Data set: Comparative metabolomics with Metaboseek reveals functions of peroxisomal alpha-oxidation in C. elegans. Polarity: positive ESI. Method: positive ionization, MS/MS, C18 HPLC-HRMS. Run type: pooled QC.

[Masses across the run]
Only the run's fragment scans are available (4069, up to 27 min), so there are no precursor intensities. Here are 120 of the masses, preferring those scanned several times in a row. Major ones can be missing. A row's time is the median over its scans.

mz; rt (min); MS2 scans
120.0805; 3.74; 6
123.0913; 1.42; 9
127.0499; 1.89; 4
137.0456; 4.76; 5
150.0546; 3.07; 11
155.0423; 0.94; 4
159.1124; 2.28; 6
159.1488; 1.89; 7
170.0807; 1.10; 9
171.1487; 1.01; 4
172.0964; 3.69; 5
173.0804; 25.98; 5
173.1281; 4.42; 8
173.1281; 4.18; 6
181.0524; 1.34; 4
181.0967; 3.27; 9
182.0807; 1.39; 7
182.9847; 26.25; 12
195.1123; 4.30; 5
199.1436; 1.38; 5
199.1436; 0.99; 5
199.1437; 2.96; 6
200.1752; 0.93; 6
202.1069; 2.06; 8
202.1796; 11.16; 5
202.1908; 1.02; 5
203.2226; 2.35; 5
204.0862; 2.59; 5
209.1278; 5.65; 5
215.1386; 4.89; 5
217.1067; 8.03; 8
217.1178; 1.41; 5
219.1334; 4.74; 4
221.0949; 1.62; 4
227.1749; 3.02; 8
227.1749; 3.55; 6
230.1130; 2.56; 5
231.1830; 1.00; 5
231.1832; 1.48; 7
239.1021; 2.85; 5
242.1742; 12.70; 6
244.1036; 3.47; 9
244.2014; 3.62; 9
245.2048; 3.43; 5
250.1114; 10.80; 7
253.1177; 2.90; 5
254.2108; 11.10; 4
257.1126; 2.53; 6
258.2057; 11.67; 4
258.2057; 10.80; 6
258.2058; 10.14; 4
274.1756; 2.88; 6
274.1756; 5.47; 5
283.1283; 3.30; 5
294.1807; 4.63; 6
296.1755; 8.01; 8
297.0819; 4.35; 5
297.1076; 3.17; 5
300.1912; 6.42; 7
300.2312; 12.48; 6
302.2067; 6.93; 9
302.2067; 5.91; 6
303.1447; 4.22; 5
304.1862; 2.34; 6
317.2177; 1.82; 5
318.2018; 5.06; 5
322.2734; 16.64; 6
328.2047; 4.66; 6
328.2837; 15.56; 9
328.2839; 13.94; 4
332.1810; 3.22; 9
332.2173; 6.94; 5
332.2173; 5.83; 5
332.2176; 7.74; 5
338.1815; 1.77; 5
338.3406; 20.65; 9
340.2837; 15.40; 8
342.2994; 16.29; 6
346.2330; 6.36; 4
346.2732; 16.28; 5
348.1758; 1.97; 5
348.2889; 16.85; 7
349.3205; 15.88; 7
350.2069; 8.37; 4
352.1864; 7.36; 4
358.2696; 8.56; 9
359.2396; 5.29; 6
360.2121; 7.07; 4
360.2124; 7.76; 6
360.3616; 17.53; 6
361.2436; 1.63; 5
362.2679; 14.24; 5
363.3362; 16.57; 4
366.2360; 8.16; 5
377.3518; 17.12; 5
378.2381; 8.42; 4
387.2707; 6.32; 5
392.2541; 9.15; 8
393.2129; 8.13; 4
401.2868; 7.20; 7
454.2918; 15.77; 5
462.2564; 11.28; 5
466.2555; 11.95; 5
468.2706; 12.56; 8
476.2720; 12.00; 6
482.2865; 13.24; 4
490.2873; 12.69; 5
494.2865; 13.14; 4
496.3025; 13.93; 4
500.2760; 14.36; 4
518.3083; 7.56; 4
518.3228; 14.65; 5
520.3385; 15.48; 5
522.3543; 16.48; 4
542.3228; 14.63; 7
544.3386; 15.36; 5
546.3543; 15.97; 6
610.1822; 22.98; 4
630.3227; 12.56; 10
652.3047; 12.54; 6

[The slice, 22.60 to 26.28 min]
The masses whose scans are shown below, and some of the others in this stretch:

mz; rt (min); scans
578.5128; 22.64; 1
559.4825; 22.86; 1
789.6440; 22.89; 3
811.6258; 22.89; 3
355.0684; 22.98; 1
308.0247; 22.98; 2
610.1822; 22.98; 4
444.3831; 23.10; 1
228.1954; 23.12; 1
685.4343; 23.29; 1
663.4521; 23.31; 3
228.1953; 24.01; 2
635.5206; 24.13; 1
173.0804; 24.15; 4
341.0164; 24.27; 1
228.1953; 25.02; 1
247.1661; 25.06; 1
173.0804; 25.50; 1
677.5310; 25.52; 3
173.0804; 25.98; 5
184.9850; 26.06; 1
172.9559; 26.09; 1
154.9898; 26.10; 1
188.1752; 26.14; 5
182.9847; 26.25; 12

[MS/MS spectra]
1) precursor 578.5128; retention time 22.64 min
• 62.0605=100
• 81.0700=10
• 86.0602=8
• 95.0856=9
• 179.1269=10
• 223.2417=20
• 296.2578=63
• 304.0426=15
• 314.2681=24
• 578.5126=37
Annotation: Best ion formula, uncertain: C36H68NO4+. (p = 0.81).
Peaks: 578.5126 = precursor; 314.2681 = C18H36NO3+; 296.2578 = C18H34NO2+; 223.2417 = C16H31+; 179.1269 = C8H19O4+; 95.0856 = C7H11+; 86.0602 = C4H8NO+; 81.0700 = C6H9+; 62.0605 = C2H8NO+

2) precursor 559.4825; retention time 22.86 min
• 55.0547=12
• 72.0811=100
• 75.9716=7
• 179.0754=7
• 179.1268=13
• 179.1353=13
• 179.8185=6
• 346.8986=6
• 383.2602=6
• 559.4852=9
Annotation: By mass alone: 72.0811 C4H10N+. Tentative formulas, best first: C35H63N2O3+ 0.08. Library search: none.

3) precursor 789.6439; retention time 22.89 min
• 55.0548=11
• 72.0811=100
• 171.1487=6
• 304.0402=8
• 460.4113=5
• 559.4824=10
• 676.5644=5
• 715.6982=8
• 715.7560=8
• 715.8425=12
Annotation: By mass alone: 171.1487 C9H19N2O+, 72.0811 C4H10N+. No formula scored well. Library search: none.

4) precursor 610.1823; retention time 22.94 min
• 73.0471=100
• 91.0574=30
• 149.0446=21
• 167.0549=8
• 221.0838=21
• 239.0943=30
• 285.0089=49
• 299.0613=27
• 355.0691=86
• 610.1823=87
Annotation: Likely siloxane background ion. (p = 0.95)

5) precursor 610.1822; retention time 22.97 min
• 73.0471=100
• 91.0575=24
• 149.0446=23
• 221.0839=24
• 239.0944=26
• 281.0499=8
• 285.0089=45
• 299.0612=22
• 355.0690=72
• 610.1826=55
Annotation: Likely siloxane background ion. (p = 0.95)

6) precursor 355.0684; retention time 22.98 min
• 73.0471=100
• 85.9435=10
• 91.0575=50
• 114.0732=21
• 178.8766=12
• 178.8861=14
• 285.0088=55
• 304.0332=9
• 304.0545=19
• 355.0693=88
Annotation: Likely siloxane background ion. (p = 0.95)

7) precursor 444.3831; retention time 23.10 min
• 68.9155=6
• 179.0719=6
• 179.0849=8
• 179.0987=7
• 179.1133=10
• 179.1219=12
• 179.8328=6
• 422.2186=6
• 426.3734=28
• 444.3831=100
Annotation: Precursor loses H2O to 426.3734. No formula scored well. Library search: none.

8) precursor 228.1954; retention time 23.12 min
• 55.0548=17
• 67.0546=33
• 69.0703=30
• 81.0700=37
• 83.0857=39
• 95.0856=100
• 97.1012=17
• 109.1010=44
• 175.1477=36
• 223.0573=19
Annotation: Ion formula C13H26NO2+; adduct and structure open. (p = 1.00).
Peaks: 175.1477 = C13H19+ loss of 2 H2O + NH3; 109.1010 = C8H13+ loss of C5H13NO2; 97.1012 = C7H13+ loss of C6H13NO2; 95.0856 = C7H11+ loss of C6H15NO2; 83.0857 = C6H11+ loss of C7H15NO2; 81.0700 = C6H9+ loss of C7H17NO2; 69.0703 = C5H9+ loss of C8H17NO2; 67.0546 = C5H7+ loss of C8H19NO2; 55.0548 = C4H7+ loss of C9H19NO2

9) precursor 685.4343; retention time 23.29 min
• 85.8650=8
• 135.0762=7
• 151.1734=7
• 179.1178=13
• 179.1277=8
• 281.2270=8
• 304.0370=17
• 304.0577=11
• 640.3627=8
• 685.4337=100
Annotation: Ion formula C42H63NaO4P+; adduct and structure open. This ion alone may not settle the call.

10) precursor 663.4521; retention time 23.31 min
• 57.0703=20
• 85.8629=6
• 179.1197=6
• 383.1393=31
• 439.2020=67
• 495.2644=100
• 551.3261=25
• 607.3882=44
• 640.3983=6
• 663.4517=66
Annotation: [M+H]+ of C42H63O4P, probably Tris(2,4-di-tert-butylphenyl)phosphate, CC(C)(C)c1ccc(OP(=O)(Oc2ccc(C(C)(C)C)cc2C(C)(C)C)Oc2ccc(C(C)(C)C)cc2C(C)(C)C)c(C(C)(C)C)c1. (p = 0.75).
Structure candidates for C42H63O4P [M+H]+, most likely first: Tris(2,4-di-tert-butylphenyl)phosphate, CC(C)(C)c1ccc(OP(=O)(Oc2ccc(C(C)(C)C)cc2C(C)(C)C)Oc2ccc(C(C)(C)C)cc2C(C)(C)C)c(C(C)(C)C)c1 75%; tris(3,5-ditert-butylphenyl) phosphate, CC(C)(C)c1cc(OP(=O)(Oc2cc(C(C)(C)C)cc(C(C)(C)C)c2)Oc2cc(C(C)(C)C)cc(C(C)(C)C)c2)cc(C(C)(C)C)c1 4%; something else 21%
Peaks: 663.4517 = precursor; 607.3882 = C38H56O4P+ loss of C4H8; 551.3261 = C34H48O4P+ loss of C8H16; 495.2644 = C30H40O4P+ loss of C12H24; 439.2020 = C26H32O4P+; 383.1393 = C22H24O4P+; 57.0703 = C4H9+ from *C(C)(C)C

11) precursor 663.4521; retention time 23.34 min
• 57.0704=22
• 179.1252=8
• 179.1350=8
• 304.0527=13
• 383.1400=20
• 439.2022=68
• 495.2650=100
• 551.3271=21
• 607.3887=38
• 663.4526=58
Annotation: Precursor loses C4H8 to 607.3887. No formula scored well. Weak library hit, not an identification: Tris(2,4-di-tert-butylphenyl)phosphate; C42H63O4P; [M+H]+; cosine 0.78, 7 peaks.

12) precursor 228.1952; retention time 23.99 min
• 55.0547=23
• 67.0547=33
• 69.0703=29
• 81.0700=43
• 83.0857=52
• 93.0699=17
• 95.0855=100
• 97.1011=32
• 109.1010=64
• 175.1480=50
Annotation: Ion formula C13H26NO2+; adduct and structure open. (p = 1.00).
Peaks: 175.1480 = C13H19+ loss of 2 H2O + NH3; 109.1010 = C8H13+ loss of C5H13NO2; 97.1011 = C7H13+ loss of C6H13NO2; 95.0855 = C7H11+ loss of C6H15NO2; 93.0699 = C7H9+; 83.0857 = C6H11+ loss of C7H15NO2; 81.0700 = C6H9+ loss of C7H17NO2; 69.0703 = C5H9+ loss of C8H17NO2; 67.0547 = C5H7+ loss of C8H19NO2; 55.0547 = C4H7+ loss of C9H19NO2

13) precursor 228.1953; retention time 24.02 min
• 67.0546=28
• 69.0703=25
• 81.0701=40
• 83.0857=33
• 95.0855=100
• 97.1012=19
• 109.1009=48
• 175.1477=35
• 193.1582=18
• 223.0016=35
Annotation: Ion formula C13H26NO2+; adduct and structure open. (p = 1.00).
Peaks: 193.1582 = C13H21O+ loss of H2O + NH3; 175.1477 = C13H19+ loss of 2 H2O + NH3; 109.1009 = C8H13+ loss of C5H13NO2; 97.1012 = C7H13+ loss of C6H13NO2; 95.0855 = C7H11+ loss of C6H15NO2; 83.0857 = C6H11+ loss of C7H15NO2; 81.0701 = C6H9+ loss of C7H17NO2; 69.0703 = C5H9+ loss of C8H17NO2; 67.0546 = C5H7+ loss of C8H19NO2

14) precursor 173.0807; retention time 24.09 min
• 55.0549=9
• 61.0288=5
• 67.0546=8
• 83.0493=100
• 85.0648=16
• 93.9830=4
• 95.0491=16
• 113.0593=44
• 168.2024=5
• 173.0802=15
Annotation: Ion formula C8H13O4+; adduct and structure open. (p = 1.00).
Structure candidates, most likely first: (2-formyloxan-3-yl) acetate, CC(=O)OC1CCCOC1C=O as [M+H]+ 7%; [3-hydroxy-2-(hydroxymethyl)oxan-4-yl] acetate, CC(=O)OC1CCOC(CO)C1O as [M+H-H2O]+ 4%; (4,5-dihydroxy-2-methyloxan-3-yl) acetate, CC(=O)OC1C(C)OCC(O)C1O as [M+H-H2O]+ 3%; something else 86%
Peaks: 173.0802 = precursor; 113.0593 = C6H9O2+ loss of C2H4O2; 95.0491 = C6H7O+ loss of C2H6O3; 85.0648 = C5H9O+ loss of C3H4O3; 83.0493 = C5H7O+ loss of C3H6O3; 67.0546 = C5H7+ loss of C3H6O4; 61.0288 = C2H5O2+ loss of C6H8O2; 55.0549 = C4H7+ loss of C4H6O4

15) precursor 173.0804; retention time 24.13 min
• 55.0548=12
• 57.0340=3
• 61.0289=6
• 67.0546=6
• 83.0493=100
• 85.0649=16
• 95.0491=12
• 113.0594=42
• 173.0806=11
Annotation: Ion formula C8H13O4+; adduct and structure open. (p = 1.00).
Structure candidates, most likely first: (2-formyloxan-3-yl) acetate, CC(=O)OC1CCCOC1C=O as [M+H]+ 7%; [3-hydroxy-2-(hydroxymethyl)oxan-4-yl] acetate, CC(=O)OC1CCOC(CO)C1O as [M+H-H2O]+ 4%; (4,5-dihydroxy-2-methyloxan-3-yl) acetate, CC(=O)OC1C(C)OCC(O)C1O as [M+H-H2O]+ 3%; something else 86%
Peaks: 173.0806 = precursor; 113.0594 = C6H9O2+ loss of C2H4O2; 95.0491 = C6H7O+ loss of C2H6O3; 85.0649 = C5H9O+ loss of C3H4O3; 83.0493 = C5H7O+ loss of C3H6O3; 67.0546 = C5H7+ loss of C3H6O4; 61.0289 = C2H5O2+ loss of C6H8O2; 55.0548 = C4H7+ loss of C4H6O4

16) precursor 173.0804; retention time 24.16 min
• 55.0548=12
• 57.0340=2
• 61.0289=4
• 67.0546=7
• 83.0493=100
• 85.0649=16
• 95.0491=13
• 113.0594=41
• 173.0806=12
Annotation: Ion formula C8H13O4+; adduct and structure open. (p = 1.00).
Peaks: 173.0806 = precursor; 113.0594 = C6H9O2+ loss of C2H4O2; 95.0491 = C6H7O+ loss of C2H6O3; 85.0649 = C5H9O+ loss of C3H4O3; 83.0493 = C5H7O+ loss of C3H6O3; 67.0546 = C5H7+ loss of C3H6O4; 61.0289 = C2H5O2+ loss of C6H8O2; 55.0548 = C4H7+ loss of C4H6O4

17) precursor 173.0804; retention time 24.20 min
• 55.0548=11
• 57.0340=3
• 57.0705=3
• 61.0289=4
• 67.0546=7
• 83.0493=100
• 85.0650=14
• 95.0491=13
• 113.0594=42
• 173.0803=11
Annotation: Ion formula C8H13O4+; adduct and structure open. (p = 1.00).
Structure candidates, most likely first: (2-formyloxan-3-yl) acetate, CC(=O)OC1CCCOC1C=O as [M+H]+ 7%; [3-hydroxy-2-(hydroxymethyl)oxan-4-yl] acetate, CC(=O)OC1CCOC(CO)C1O as [M+H-H2O]+ 4%; (4,5-dihydroxy-2-methyloxan-3-yl) acetate, CC(=O)OC1C(C)OCC(O)C1O as [M+H-H2O]+ 3%; something else 86%
Peaks: 173.0803 = precursor; 113.0594 = C6H9O2+ loss of C2H4O2; 95.0491 = C6H7O+ loss of C2H6O3; 85.0650 = C5H9O+ loss of C3H4O3; 83.0493 = C5H7O+ loss of C3H6O3; 67.0546 = C5H7+ loss of C3H6O4; 61.0289 = C2H5O2+ loss of C6H8O2; 55.0548 = C4H7+ loss of C4H6O4

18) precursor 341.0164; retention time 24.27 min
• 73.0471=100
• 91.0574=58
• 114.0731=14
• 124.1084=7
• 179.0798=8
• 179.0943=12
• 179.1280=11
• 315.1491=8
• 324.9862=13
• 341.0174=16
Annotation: Likely metal adduct ion. (p = 0.82)

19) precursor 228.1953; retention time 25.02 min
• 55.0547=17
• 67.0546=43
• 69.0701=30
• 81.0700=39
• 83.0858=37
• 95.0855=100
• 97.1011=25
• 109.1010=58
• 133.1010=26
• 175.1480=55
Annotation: Ion formula C13H26NO2+; adduct and structure open. (p = 1.00).
Peaks: 175.1480 = C13H19+ loss of 2 H2O + NH3; 133.1010 = C10H13+; 109.1010 = C8H13+ loss of C5H13NO2; 97.1011 = C7H13+ loss of C6H13NO2; 95.0855 = C7H11+ loss of C6H15NO2; 83.0858 = C6H11+ loss of C7H15NO2; 81.0700 = C6H9+ loss of C7H17NO2; 69.0701 = C5H9+ loss of C8H17NO2; 67.0546 = C5H7+ loss of C8H19NO2; 55.0547 = C4H7+ loss of C9H19NO2

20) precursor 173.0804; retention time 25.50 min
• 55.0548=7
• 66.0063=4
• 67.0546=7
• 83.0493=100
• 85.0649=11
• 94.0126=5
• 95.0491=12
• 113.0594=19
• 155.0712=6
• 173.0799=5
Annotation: Ion formula C8H13O4+; adduct and structure open. (p = 1.00).
Structure candidates, most likely first: (2-formyloxan-3-yl) acetate, CC(=O)OC1CCCOC1C=O as [M+H]+ 7%; [3-hydroxy-2-(hydroxymethyl)oxan-4-yl] acetate, CC(=O)OC1CCOC(CO)C1O as [M+H-H2O]+ 4%; (4,5-dihydroxy-2-methyloxan-3-yl) acetate, CC(=O)OC1C(C)OCC(O)C1O as [M+H-H2O]+ 3%; something else 86%
Peaks: 173.0799 = precursor; 113.0594 = C6H9O2+ loss of C2H4O2; 95.0491 = C6H7O+ loss of C2H6O3; 85.0649 = C5H9O+ loss of C3H4O3; 83.0493 = C5H7O+ loss of C3H6O3; 67.0546 = C5H7+ loss of C3H6O4; 55.0548 = C4H7+ loss of C4H6O4

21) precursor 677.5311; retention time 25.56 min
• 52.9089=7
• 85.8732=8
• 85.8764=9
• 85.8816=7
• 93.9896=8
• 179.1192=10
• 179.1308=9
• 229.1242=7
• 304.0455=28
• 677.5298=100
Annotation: Likely inorganic or metal-containing ion. (p = 0.65)

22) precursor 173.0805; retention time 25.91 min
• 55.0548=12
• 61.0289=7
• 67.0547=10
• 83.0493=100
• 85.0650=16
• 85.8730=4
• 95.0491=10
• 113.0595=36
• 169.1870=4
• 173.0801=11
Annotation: Ion formula C8H13O4+; adduct and structure open. (p = 1.00).
Structure candidates, most likely first: (2-formyloxan-3-yl) acetate, CC(=O)OC1CCCOC1C=O as [M+H]+ 7%; [3-hydroxy-2-(hydroxymethyl)oxan-4-yl] acetate, CC(=O)OC1CCOC(CO)C1O as [M+H-H2O]+ 4%; (4,5-dihydroxy-2-methyloxan-3-yl) acetate, CC(=O)OC1C(C)OCC(O)C1O as [M+H-H2O]+ 3%; something else 86%
Peaks: 173.0801 = precursor; 113.0595 = C6H9O2+ loss of C2H4O2; 95.0491 = C6H7O+ loss of C2H6O3; 85.0650 = C5H9O+ loss of C3H4O3; 83.0493 = C5H7O+ loss of C3H6O3; 67.0547 = C5H7+ loss of C3H6O4; 61.0289 = C2H5O2+ loss of C6H8O2; 55.0548 = C4H7+ loss of C4H6O4

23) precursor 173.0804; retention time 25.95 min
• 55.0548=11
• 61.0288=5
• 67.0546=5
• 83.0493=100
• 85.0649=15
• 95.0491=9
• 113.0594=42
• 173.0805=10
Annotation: Ion formula C8H13O4+; adduct and structure open. (p = 1.00).
Structure candidates, most likely first: (2-formyloxan-3-yl) acetate, CC(=O)OC1CCCOC1C=O as [M+H]+ 7%; [3-hydroxy-2-(hydroxymethyl)oxan-4-yl] acetate, CC(=O)OC1CCOC(CO)C1O as [M+H-H2O]+ 4%; (4,5-dihydroxy-2-methyloxan-3-yl) acetate, CC(=O)OC1C(C)OCC(O)C1O as [M+H-H2O]+ 3%; something else 86%
Peaks: 173.0805 = precursor; 113.0594 = C6H9O2+ loss of C2H4O2; 95.0491 = C6H7O+ loss of C2H6O3; 85.0649 = C5H9O+ loss of C3H4O3; 83.0493 = C5H7O+ loss of C3H6O3; 67.0546 = C5H7+ loss of C3H6O4; 61.0288 = C2H5O2+ loss of C6H8O2; 55.0548 = C4H7+ loss of C4H6O4

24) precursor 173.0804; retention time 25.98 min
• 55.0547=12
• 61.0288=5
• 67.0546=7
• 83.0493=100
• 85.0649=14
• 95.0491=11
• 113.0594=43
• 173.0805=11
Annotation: Ion formula C8H13O4+; adduct and structure open. (p = 1.00).
Structure candidates, most likely first: (2-formyloxan-3-yl) acetate, CC(=O)OC1CCCOC1C=O as [M+H]+ 7%; [3-hydroxy-2-(hydroxymethyl)oxan-4-yl] acetate, CC(=O)OC1CCOC(CO)C1O as [M+H-H2O]+ 4%; (4,5-dihydroxy-2-methyloxan-3-yl) acetate, CC(=O)OC1C(C)OCC(O)C1O as [M+H-H2O]+ 3%; something else 86%
Peaks: 173.0805 = precursor; 113.0594 = C6H9O2+ loss of C2H4O2; 95.0491 = C6H7O+ loss of C2H6O3; 85.0649 = C5H9O+ loss of C3H4O3; 83.0493 = C5H7O+ loss of C3H6O3; 67.0546 = C5H7+ loss of C3H6O4; 61.0288 = C2H5O2+ loss of C6H8O2; 55.0547 = C4H7+ loss of C4H6O4

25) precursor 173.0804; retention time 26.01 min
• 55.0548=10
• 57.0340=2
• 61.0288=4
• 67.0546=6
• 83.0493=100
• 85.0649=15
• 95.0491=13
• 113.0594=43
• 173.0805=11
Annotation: Ion formula C8H13O4+; adduct and structure open. (p = 1.00).
Peaks: 173.0805 = precursor; 113.0594 = C6H9O2+ loss of C2H4O2; 95.0491 = C6H7O+ loss of C2H6O3; 85.0649 = C5H9O+ loss of C3H4O3; 83.0493 = C5H7O+ loss of C3H6O3; 67.0546 = C5H7+ loss of C3H6O4; 55.0548 = C4H7+ loss of C4H6O4

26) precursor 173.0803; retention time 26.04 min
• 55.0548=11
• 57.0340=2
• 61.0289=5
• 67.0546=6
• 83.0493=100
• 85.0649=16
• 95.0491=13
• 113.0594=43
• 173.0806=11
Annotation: Ion formula C8H13O4+; adduct and structure open. (p = 1.00).
Structure candidates, most likely first: (2-formyloxan-3-yl) acetate, CC(=O)OC1CCCOC1C=O as [M+H]+ 7%; [3-hydroxy-2-(hydroxymethyl)oxan-4-yl] acetate, CC(=O)OC1CCOC(CO)C1O as [M+H-H2O]+ 4%; (4,5-dihydroxy-2-methyloxan-3-yl) acetate, CC(=O)OC1C(C)OCC(O)C1O as [M+H-H2O]+ 3%; something else 86%
Peaks: 173.0806 = precursor; 113.0594 = C6H9O2+ loss of C2H4O2; 95.0491 = C6H7O+ loss of C2H6O3; 85.0649 = C5H9O+ loss of C3H4O3; 83.0493 = C5H7O+ loss of C3H6O3; 67.0546 = C5H7+ loss of C3H6O4; 61.0289 = C2H5O2+ loss of C6H8O2; 55.0548 = C4H7+ loss of C4H6O4

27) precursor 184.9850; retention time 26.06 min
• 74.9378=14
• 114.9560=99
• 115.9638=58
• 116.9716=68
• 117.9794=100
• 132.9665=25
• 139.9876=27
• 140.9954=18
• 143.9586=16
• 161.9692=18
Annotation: Likely inorganic or metal-containing ion. (p = 0.80)

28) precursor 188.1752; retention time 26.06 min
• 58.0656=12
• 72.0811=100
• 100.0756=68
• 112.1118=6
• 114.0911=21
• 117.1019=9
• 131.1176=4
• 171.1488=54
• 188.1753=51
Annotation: [M+H]+ of C9H21N3O; probably N8-Acetylspermidine, CC(=O)NCCCCNCCCN or a near isomer. (p = 0.73). Likely class: Carboximidic acids and derivatives.
Peaks: 188.1753 = precursor; 171.1488 = C9H19N2O+ loss of NH3; 131.1176 = C6H15N2O+ loss of C3H7N; 117.1019 = C5H13N2O+ loss of C4H9N; 114.0911 = C6H12NO+ loss of C3H10N2; 112.1118 = C7H14N+ loss of C2H8N2O; 100.0756 = C5H10NO+ loss of C4H12N2; 72.0811 = C4H10N+ loss of C5H12N2O; 58.0656 = C3H8N+ loss of C6H14N2O

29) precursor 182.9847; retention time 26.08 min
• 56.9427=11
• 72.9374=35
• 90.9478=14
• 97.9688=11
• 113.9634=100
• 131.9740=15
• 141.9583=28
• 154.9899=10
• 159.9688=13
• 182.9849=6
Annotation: Likely inorganic or metal-containing ion. (p = 0.80)

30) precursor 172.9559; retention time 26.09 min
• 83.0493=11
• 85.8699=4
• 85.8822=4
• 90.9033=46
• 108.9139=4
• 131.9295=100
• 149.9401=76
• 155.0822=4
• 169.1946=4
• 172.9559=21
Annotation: Likely inorganic or metal-containing ion. (p = 0.80)

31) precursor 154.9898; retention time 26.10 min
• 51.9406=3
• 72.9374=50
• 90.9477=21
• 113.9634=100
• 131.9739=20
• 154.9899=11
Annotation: Likely inorganic or metal-containing ion. (p = 0.80)

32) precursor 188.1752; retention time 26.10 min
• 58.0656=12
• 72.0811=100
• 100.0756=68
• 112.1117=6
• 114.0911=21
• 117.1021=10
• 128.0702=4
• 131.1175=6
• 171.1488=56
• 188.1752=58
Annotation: Best structure, with high confidence: N8-Acetylspermidine, CC(=O)NCCCCNCCCN (C9H21N3O, [M+H]+). (p = 0.93). Likely class: Carboximidic acids and derivatives.
Structure candidates for C9H21N3O [M+H]+, most likely first: N8-Acetylspermidine, CC(=O)NCCCCNCCCN 93%; something else 7%
Peaks: 188.1752 = precursor; 171.1488 = C9H19N2O+ loss of NH3; 131.1175 = C6H15N2O+ from *NCCCCNC(C)=O; 117.1021 = C5H13N2O+ loss of C4H9N; 114.0911 = C6H12NO+ from *CCCCNC(C)=O; 112.1117 = C7H14N+ loss of C2H8N2O; 100.0756 = C5H10NO+ from *CCCNC(C)=O; 72.0811 = C4H10N+ loss of C5H12N2O; 58.0656 = C3H8N+ loss of C6H14N2O

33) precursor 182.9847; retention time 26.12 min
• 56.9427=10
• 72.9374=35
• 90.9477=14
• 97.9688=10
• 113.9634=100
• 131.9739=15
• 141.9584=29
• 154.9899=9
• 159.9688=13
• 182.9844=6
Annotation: Likely inorganic or metal-containing ion. (p = 0.80)

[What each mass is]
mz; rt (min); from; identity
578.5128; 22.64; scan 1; tentatively C36H68NO4+
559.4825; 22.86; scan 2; not assigned
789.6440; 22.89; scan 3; not assigned
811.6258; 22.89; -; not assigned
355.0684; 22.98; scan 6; probably a siloxane background ion
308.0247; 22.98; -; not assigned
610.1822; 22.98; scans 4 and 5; probably a siloxane background ion
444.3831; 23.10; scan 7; not assigned
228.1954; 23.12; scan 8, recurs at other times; C13H26NO2+ (perhaps background, or a peak's tail)
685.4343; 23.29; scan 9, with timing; probably [M+Na]+ of the molecule that gives 663.4521 (likely Tris(2,4-di-tert-butylphenyl)phosphate), usually a lab contaminant
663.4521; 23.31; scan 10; likely Tris(2,4-di-tert-butylphenyl)phosphate, C42H63O4P [M+H]+, usually a lab contaminant
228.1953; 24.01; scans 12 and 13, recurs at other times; C13H26NO2+ (perhaps background, or a peak's tail)
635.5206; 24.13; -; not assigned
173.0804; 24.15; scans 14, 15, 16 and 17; C8H13O4+
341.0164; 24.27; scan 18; probably a metal adduct ion
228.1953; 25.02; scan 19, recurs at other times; C13H26NO2+ (perhaps background, or a peak's tail)
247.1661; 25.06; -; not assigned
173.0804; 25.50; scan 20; C8H13O4+
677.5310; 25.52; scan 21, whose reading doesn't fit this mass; not assigned
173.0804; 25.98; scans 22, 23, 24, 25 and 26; C8H13O4+
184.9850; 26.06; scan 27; probably an inorganic or metal-containing ion
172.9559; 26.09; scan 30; probably an inorganic or metal-containing ion
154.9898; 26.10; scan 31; probably an inorganic or metal-containing ion
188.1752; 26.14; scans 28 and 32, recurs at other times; likely N8-Acetylspermidine or an isomer, C9H21N3O [M+H]+ (perhaps background, or a peak's tail)
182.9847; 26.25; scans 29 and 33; probably an inorganic or metal-containing ion

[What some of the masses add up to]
- At 23.31 min, 2 masses probably come from one molecule, likely Tris(2,4-di-tert-butylphenyl)phosphate (C42H63O4P), usually a lab contaminant: 663.4521 [M+H]+ and 685.4343 [M+Na]+.